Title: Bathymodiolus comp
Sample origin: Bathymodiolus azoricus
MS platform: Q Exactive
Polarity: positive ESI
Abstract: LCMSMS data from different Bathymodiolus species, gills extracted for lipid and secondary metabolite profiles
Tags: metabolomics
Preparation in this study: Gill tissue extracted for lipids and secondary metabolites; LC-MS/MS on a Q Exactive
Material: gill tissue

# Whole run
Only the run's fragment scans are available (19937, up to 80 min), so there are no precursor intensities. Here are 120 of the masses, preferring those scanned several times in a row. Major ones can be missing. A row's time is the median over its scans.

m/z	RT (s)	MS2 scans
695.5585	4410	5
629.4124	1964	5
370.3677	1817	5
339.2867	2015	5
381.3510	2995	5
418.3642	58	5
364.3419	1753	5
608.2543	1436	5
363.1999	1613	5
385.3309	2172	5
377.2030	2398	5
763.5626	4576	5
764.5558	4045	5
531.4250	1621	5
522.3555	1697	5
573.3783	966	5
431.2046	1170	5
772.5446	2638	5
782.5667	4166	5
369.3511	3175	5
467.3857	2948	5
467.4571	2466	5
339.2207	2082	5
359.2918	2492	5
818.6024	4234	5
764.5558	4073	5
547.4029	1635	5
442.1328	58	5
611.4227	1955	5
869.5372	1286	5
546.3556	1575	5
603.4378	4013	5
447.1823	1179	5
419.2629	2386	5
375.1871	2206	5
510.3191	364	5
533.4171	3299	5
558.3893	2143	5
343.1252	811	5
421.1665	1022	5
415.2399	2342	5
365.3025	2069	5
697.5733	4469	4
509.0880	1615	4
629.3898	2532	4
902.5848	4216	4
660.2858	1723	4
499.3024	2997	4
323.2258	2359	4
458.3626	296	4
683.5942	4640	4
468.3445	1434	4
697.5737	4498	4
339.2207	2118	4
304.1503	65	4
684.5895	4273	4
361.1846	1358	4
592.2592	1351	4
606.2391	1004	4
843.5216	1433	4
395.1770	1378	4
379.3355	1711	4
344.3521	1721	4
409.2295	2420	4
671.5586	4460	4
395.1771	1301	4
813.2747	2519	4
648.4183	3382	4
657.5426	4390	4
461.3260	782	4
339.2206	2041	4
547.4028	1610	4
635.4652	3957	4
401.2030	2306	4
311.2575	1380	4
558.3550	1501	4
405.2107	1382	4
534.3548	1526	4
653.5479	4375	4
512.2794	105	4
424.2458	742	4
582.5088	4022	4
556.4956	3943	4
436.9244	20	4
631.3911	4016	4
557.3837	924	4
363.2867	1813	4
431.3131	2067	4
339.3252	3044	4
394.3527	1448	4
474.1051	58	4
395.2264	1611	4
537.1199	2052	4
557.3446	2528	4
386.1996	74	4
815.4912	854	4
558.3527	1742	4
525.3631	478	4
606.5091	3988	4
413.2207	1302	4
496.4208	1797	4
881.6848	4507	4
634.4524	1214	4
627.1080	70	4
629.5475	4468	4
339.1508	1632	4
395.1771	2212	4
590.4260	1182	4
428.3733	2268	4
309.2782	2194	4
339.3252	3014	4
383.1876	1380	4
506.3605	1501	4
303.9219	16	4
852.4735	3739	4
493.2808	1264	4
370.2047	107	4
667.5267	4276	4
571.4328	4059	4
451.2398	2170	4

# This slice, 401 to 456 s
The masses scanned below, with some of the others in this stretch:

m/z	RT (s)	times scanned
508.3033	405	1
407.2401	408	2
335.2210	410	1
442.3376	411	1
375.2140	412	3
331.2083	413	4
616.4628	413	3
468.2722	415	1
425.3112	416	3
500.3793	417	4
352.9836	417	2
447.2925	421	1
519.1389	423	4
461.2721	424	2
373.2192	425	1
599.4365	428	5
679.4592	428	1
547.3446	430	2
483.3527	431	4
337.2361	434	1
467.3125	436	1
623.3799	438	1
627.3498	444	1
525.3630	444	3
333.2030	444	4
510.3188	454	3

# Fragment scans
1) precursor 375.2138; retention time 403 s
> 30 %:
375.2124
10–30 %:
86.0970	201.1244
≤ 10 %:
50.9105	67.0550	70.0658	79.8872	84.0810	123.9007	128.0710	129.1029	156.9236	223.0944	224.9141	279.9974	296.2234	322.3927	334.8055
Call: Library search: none. Formula candidates: C18H27N6O3+, score 0.17. Fragments with one fitting formula: 129.1029 C6H13N2O+, 128.0710 C6H10NO2+, 86.0970 C5H12N+, 84.0810 C5H10N+, 70.0658 C4H8N+, 67.0550 C5H7+. Commonly read as 86.0970 (leucine or isoleucine immonium), 84.0810 (lysine or pipecolate immonium), 70.0658 (proline immonium), though other structures fit.

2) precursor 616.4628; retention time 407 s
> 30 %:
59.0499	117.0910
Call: Tentatively PPG (10), CC(O)COC(C)COC(C)COC(C)COC(C)COC(C)COC(C)COC(C)COC(C)COC(C)CO (C30H62O11, [M+NH4]+). Class: Organooxygen compounds.
Peak assignments: 117.0910: C6H13O2+; 59.0499: C3H7O+
Candidates for C30H62O11 [M+NH4]+, with the chance of each: PPG (10), CC(O)COC(C)COC(C)COC(C)COC(C)COC(C)COC(C)COC(C)COC(C)COC(C)CO 0.58; CC(O)COC(C)COC(C)COC(C)COC(C)COCC(C)OCC(C)OCC(C)OCC(C)OCC(C)O 0.06; something else 0.36

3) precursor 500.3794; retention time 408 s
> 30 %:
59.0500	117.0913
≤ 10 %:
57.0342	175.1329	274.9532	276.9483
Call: Likely PPG (8), CC(O)COC(C)COC(C)COC(C)COC(C)COC(C)COC(C)COC(C)CO (C24H50O9, [M+NH4]+). Class: Organooxygen compounds.
Peak assignments: 175.1329: C9H19O3+; 117.0913: C6H13O2+; 59.0500: C3H7O+; 57.0342: C3H5O+
Candidates for C24H50O9 [M+NH4]+, with the chance of each: PPG (8), CC(O)COC(C)COC(C)COC(C)COC(C)COC(C)COC(C)COC(C)CO 0.71; CC(O)COC(C)COC(C)COC(C)COCC(C)OCC(C)OCC(C)OCC(C)O 0.06; something else 0.23

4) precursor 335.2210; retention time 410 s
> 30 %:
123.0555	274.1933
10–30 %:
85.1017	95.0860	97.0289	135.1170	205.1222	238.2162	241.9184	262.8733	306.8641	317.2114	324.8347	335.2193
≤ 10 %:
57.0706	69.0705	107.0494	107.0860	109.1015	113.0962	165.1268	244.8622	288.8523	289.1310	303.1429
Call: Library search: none. Formula: undetermined. Neutral losses: H2O to 317.2114. Fragments with one fitting formula: 135.1170 C10H15+, 123.0555 C6H7N2O+, 113.0962 C7H13O+, 109.1015 C8H13+, 107.0860 C8H11+, 107.0494 C7H7O+, 97.0289 C5H5O2+, 95.0860 C7H11+, 85.1017 C6H13+, 69.0705 C5H9+, 57.0706 C4H9+.

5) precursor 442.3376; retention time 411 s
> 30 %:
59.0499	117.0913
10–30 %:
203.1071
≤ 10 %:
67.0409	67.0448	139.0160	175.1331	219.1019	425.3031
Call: Likely PPG (7), CC(O)COC(C)COC(C)COC(C)COC(C)COC(C)COC(C)CO (C21H44O8, [M+NH4]+). Class: Organooxygen compounds.
Peak assignments: 203.1071: C13H15O2+; 175.1331: C9H19O3+; 117.0913: C6H13O2+; 59.0499: C3H7O+
Candidates for C21H44O8 [M+NH4]+, with the chance of each: PPG (7), CC(O)COC(C)COC(C)COC(C)COC(C)COC(C)COC(C)CO 0.82; CC(O)COCC(C)OCC(C)OCC(C)OCC(C)OCC(C)OCC(C)O 0.03; something else 0.15

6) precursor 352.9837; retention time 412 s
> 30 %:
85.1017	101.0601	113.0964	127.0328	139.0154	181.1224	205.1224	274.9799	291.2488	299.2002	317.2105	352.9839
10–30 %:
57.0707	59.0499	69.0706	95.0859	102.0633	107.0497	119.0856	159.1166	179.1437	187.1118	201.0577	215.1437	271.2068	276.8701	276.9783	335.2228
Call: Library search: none. Formula: undetermined. Fragments with one fitting formula: 119.0856 C9H11+, 113.0964 C7H13O+, 107.0497 C7H7O+, 101.0601 C5H9O2+, 95.0859 C7H11+, 85.1017 C6H13+, 69.0706 C5H9+, 59.0499 C3H7O+.

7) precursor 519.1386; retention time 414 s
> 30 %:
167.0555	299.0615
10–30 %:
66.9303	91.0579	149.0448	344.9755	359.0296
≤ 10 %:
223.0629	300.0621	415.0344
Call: Likely siloxane background ion.

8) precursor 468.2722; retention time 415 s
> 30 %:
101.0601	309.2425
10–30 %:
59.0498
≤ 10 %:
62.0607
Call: Tentative composition C21H43NO8P+. Class: Glycerophospholipids.
Peak assignments: 309.2425: C19H33O3+; 101.0601: C5H9O2+; 62.0607: C2H8NO+; 59.0498: C3H7O+

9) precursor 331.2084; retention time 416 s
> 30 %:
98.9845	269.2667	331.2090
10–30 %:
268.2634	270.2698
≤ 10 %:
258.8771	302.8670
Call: Ion formula C15H32NaO6+; adduct and structure open. This ion alone may not settle the call. Some main peaks are unassigned, so the spectrum may be mixed.

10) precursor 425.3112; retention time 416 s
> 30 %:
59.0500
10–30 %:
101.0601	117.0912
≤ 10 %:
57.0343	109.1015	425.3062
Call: Likely PPG (7), CC(O)COC(C)COC(C)COC(C)COC(C)COC(C)COC(C)CO (C21H44O8, [M+H]+). Class: Organooxygen compounds.
Peak assignments: 117.0912: C6H13O2+; 109.1015: C8H13+; 101.0601: C5H9O2+; 59.0500: C3H7O+; 57.0343: C3H5O+
Candidates for C21H44O8 [M+H]+, with the chance of each: PPG (7), CC(O)COC(C)COC(C)COC(C)COC(C)COC(C)COC(C)CO 0.72; something else 0.28

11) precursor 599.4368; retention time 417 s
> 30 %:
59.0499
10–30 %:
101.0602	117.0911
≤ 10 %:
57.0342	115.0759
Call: [M+H]+ of C30H62O11; a weak lead is CC(O)COC(C)COC(C)COC(C)COC(C)COCC(C)OCC(C)OCC(C)OCC(C)OCC(C)O or something close to it.
Peak assignments: 117.0911: C6H13O2+; 115.0759: C6H11O2+; 101.0602: C5H9O2+; 59.0499: C3H7O+; 57.0342: C3H5O+

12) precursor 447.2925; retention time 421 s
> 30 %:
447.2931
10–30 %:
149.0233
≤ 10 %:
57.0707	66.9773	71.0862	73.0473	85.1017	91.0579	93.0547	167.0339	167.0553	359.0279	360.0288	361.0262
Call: Ion formula C21H44NaO8+; adduct and structure open. This ion alone may not settle the call.

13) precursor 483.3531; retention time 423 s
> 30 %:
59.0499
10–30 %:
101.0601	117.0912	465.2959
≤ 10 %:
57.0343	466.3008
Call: Tentatively PPG (8), CC(O)COC(C)COC(C)COC(C)COC(C)COC(C)COC(C)COC(C)CO (C24H50O9, [M+H]+). Class: Organooxygen compounds.
Peak assignments: 117.0912: C6H13O2+; 101.0601: C5H9O2+; 59.0499: C3H7O+; 57.0343: C3H5O+
Candidates for C24H50O9 [M+H]+, with the chance of each: PPG (8), CC(O)COC(C)COC(C)COC(C)COC(C)COC(C)COC(C)COC(C)CO 0.57; something else 0.43

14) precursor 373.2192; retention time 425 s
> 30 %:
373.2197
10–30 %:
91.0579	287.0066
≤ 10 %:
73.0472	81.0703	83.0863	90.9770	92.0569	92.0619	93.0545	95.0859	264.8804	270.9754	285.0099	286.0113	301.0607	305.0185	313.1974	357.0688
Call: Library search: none. Formula: undetermined. Fragments with one fitting formula: 95.0859 C7H11+, 93.0545 C3H9O3+, 81.0703 C6H9+.

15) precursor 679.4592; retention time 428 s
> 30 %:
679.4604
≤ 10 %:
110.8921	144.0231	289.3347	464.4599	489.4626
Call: Ion formula C33H68NaO12+; adduct and structure open. This ion alone may not settle the call.

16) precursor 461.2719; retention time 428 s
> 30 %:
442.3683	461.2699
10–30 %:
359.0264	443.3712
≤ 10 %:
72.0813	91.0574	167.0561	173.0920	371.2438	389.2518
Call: Likely siloxane background ion. This scan alone may not settle the call.

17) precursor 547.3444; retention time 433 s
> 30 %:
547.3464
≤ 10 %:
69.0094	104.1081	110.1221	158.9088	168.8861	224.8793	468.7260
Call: Tentative composition C26H52NaO10+. This ion alone may not settle the call.

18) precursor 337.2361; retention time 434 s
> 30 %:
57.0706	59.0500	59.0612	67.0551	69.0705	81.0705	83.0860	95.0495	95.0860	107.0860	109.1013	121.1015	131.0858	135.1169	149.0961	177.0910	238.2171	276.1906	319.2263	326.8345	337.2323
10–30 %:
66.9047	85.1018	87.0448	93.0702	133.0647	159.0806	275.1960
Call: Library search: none. Formula: undetermined. Neutral losses: H2O to 319.2263. Fragments with one fitting formula: 149.0961 C10H13O+, 135.1169 C10H15+, 131.0858 C10H11+, 121.1015 C9H13+, 109.1013 C8H13+, 107.0860 C8H11+, 95.0860 C7H11+, 95.0495 C6H7O+, 93.0702 C7H9+, 87.0448 C4H7O2+, 85.1018 C6H13+, 83.0860 C6H11+, 81.0705 C6H9+, 69.0705 C5H9+, 57.0706 C4H9+.

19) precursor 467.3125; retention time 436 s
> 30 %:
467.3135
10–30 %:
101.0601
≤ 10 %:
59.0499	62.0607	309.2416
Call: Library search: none. Formula: undetermined. Fragments with one fitting formula: 101.0601 C5H9O2+, 62.0607 C2H8NO+.

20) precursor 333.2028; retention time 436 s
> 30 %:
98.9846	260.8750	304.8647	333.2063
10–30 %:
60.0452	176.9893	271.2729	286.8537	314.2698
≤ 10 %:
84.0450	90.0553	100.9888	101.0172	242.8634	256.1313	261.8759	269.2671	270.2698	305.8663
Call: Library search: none. Formula: undetermined. Fragments with one fitting formula: 90.0553 C3H8NO2+, 84.0450 C4H6NO+, 60.0452 C2H6NO+.

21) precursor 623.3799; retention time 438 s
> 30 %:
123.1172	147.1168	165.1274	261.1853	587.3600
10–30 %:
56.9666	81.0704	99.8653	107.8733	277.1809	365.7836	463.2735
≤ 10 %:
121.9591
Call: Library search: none. Formula candidates: C34H55O10+, score 0.37. Neutral losses: 2 H2O to 587.3600. Fragments with one fitting formula: 147.1168 C11H15+, 123.1172 C9H15+, 81.0704 C6H9+.

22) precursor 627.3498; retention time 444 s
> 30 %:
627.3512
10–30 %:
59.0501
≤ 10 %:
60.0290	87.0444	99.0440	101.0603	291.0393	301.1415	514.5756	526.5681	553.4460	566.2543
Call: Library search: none. Formula: undetermined. Fragments with one fitting formula: 101.0603 C5H9O2+, 99.0440 C5H7O2+, 87.0444 C4H7O2+.

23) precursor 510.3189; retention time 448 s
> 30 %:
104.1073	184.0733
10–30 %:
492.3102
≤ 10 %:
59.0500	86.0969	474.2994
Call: A weak lead: LPC 16:1;O, C24H48NO8P, [M+H]+.
Peak assignments: 492.3102: C24H47NO7P+ (loss of H2O); 474.2994: C24H45NO6P+ (loss of 2 H2O); 184.0733: C5H15NO4P+; 104.1073: C5H14NO+; 86.0969: C5H12N+; 59.0500: C3H7O+

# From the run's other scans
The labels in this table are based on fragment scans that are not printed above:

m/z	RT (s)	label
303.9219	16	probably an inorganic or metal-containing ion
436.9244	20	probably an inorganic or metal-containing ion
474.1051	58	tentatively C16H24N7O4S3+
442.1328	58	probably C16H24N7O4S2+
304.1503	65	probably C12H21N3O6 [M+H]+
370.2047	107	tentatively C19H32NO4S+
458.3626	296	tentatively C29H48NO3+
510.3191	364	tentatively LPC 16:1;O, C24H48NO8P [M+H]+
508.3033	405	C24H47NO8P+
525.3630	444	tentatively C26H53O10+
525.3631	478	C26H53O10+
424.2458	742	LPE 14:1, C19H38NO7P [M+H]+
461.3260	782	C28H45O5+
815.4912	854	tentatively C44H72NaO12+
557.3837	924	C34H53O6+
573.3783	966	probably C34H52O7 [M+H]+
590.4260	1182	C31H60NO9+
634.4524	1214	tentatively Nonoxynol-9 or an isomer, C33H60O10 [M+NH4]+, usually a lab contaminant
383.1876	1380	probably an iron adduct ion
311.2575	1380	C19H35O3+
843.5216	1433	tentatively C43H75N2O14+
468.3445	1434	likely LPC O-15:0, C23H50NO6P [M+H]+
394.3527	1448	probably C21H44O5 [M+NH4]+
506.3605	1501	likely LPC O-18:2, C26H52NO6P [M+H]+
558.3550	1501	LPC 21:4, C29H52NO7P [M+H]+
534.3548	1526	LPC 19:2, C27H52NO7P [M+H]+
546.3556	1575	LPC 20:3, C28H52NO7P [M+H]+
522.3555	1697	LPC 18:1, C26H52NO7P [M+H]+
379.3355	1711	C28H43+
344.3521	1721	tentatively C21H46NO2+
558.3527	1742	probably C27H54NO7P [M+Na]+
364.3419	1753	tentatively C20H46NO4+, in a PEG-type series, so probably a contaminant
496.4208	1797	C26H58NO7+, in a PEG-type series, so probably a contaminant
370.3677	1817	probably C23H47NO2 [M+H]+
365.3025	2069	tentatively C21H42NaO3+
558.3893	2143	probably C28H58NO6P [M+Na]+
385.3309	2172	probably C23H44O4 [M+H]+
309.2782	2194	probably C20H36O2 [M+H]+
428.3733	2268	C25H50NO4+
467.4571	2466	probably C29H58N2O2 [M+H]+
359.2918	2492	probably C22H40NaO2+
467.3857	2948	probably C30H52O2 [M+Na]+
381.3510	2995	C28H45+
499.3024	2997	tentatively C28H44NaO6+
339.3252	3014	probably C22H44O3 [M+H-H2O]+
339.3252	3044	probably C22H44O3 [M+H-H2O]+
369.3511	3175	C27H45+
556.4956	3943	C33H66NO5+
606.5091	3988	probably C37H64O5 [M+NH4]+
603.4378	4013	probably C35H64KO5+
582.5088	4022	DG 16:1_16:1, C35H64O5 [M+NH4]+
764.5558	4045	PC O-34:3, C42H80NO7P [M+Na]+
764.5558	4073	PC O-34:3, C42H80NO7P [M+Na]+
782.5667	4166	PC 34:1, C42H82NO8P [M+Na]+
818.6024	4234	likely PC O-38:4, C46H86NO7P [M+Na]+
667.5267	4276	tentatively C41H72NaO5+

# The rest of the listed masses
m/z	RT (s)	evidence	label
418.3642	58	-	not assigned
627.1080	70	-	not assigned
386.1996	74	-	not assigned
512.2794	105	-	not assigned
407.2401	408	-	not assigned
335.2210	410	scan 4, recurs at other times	not assigned (perhaps background, or a peak's tail)
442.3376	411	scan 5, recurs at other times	likely PPG (7), C21H44O8 [M+NH4]+, usually a lab contaminant (perhaps background, or a peak's tail)
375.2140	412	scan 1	not assigned
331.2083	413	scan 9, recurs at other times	probably C15H32NaO6+ (the spectrum may be mixed) (perhaps background, or a peak's tail)
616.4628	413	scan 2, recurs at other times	tentatively PPG (10), C30H62O11 [M+NH4]+, usually a lab contaminant (perhaps background, or a peak's tail)
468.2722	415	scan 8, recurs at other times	tentatively C21H43NO8P+ (perhaps background, or a peak's tail)
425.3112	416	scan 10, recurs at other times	likely PPG (7), C21H44O8 [M+H]+, usually a lab contaminant (perhaps background, or a peak's tail)
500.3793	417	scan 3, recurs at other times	likely PPG (8), C24H50O9 [M+NH4]+, usually a lab contaminant (perhaps background, or a peak's tail)
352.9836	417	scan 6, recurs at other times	not assigned (perhaps background, or a peak's tail)
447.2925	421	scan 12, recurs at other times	probably C21H44NaO8+ (perhaps background, or a peak's tail)
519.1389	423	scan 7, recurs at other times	probably a siloxane background ion (perhaps background, or a peak's tail)
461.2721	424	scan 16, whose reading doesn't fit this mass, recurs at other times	not assigned (perhaps background, or a peak's tail)
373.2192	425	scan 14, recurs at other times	not assigned (perhaps background, or a peak's tail)
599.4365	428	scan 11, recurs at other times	tentatively CC(O)COC(C)COC(C)COC(C)COC(C)COCC(C)OCC(C)OCC(C)OCC(C)OCC(C)O or an isomer, C30H62O11 [M+H]+, usually a lab contaminant (perhaps background, or a peak's tail)
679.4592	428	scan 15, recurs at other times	probably C33H68NaO12+ (perhaps background, or a peak's tail)
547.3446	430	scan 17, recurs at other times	tentatively C26H52NaO10+ (perhaps background, or a peak's tail)
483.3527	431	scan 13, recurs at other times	tentatively PPG (8), C24H50O9 [M+H]+, usually a lab contaminant (perhaps background, or a peak's tail)
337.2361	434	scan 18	not assigned
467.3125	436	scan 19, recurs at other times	not assigned (perhaps background, or a peak's tail)
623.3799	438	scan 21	not assigned
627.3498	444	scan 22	not assigned
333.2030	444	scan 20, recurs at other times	not assigned (perhaps background, or a peak's tail)
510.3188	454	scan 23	tentatively LPC 16:1;O, C24H48NO8P [M+H]+
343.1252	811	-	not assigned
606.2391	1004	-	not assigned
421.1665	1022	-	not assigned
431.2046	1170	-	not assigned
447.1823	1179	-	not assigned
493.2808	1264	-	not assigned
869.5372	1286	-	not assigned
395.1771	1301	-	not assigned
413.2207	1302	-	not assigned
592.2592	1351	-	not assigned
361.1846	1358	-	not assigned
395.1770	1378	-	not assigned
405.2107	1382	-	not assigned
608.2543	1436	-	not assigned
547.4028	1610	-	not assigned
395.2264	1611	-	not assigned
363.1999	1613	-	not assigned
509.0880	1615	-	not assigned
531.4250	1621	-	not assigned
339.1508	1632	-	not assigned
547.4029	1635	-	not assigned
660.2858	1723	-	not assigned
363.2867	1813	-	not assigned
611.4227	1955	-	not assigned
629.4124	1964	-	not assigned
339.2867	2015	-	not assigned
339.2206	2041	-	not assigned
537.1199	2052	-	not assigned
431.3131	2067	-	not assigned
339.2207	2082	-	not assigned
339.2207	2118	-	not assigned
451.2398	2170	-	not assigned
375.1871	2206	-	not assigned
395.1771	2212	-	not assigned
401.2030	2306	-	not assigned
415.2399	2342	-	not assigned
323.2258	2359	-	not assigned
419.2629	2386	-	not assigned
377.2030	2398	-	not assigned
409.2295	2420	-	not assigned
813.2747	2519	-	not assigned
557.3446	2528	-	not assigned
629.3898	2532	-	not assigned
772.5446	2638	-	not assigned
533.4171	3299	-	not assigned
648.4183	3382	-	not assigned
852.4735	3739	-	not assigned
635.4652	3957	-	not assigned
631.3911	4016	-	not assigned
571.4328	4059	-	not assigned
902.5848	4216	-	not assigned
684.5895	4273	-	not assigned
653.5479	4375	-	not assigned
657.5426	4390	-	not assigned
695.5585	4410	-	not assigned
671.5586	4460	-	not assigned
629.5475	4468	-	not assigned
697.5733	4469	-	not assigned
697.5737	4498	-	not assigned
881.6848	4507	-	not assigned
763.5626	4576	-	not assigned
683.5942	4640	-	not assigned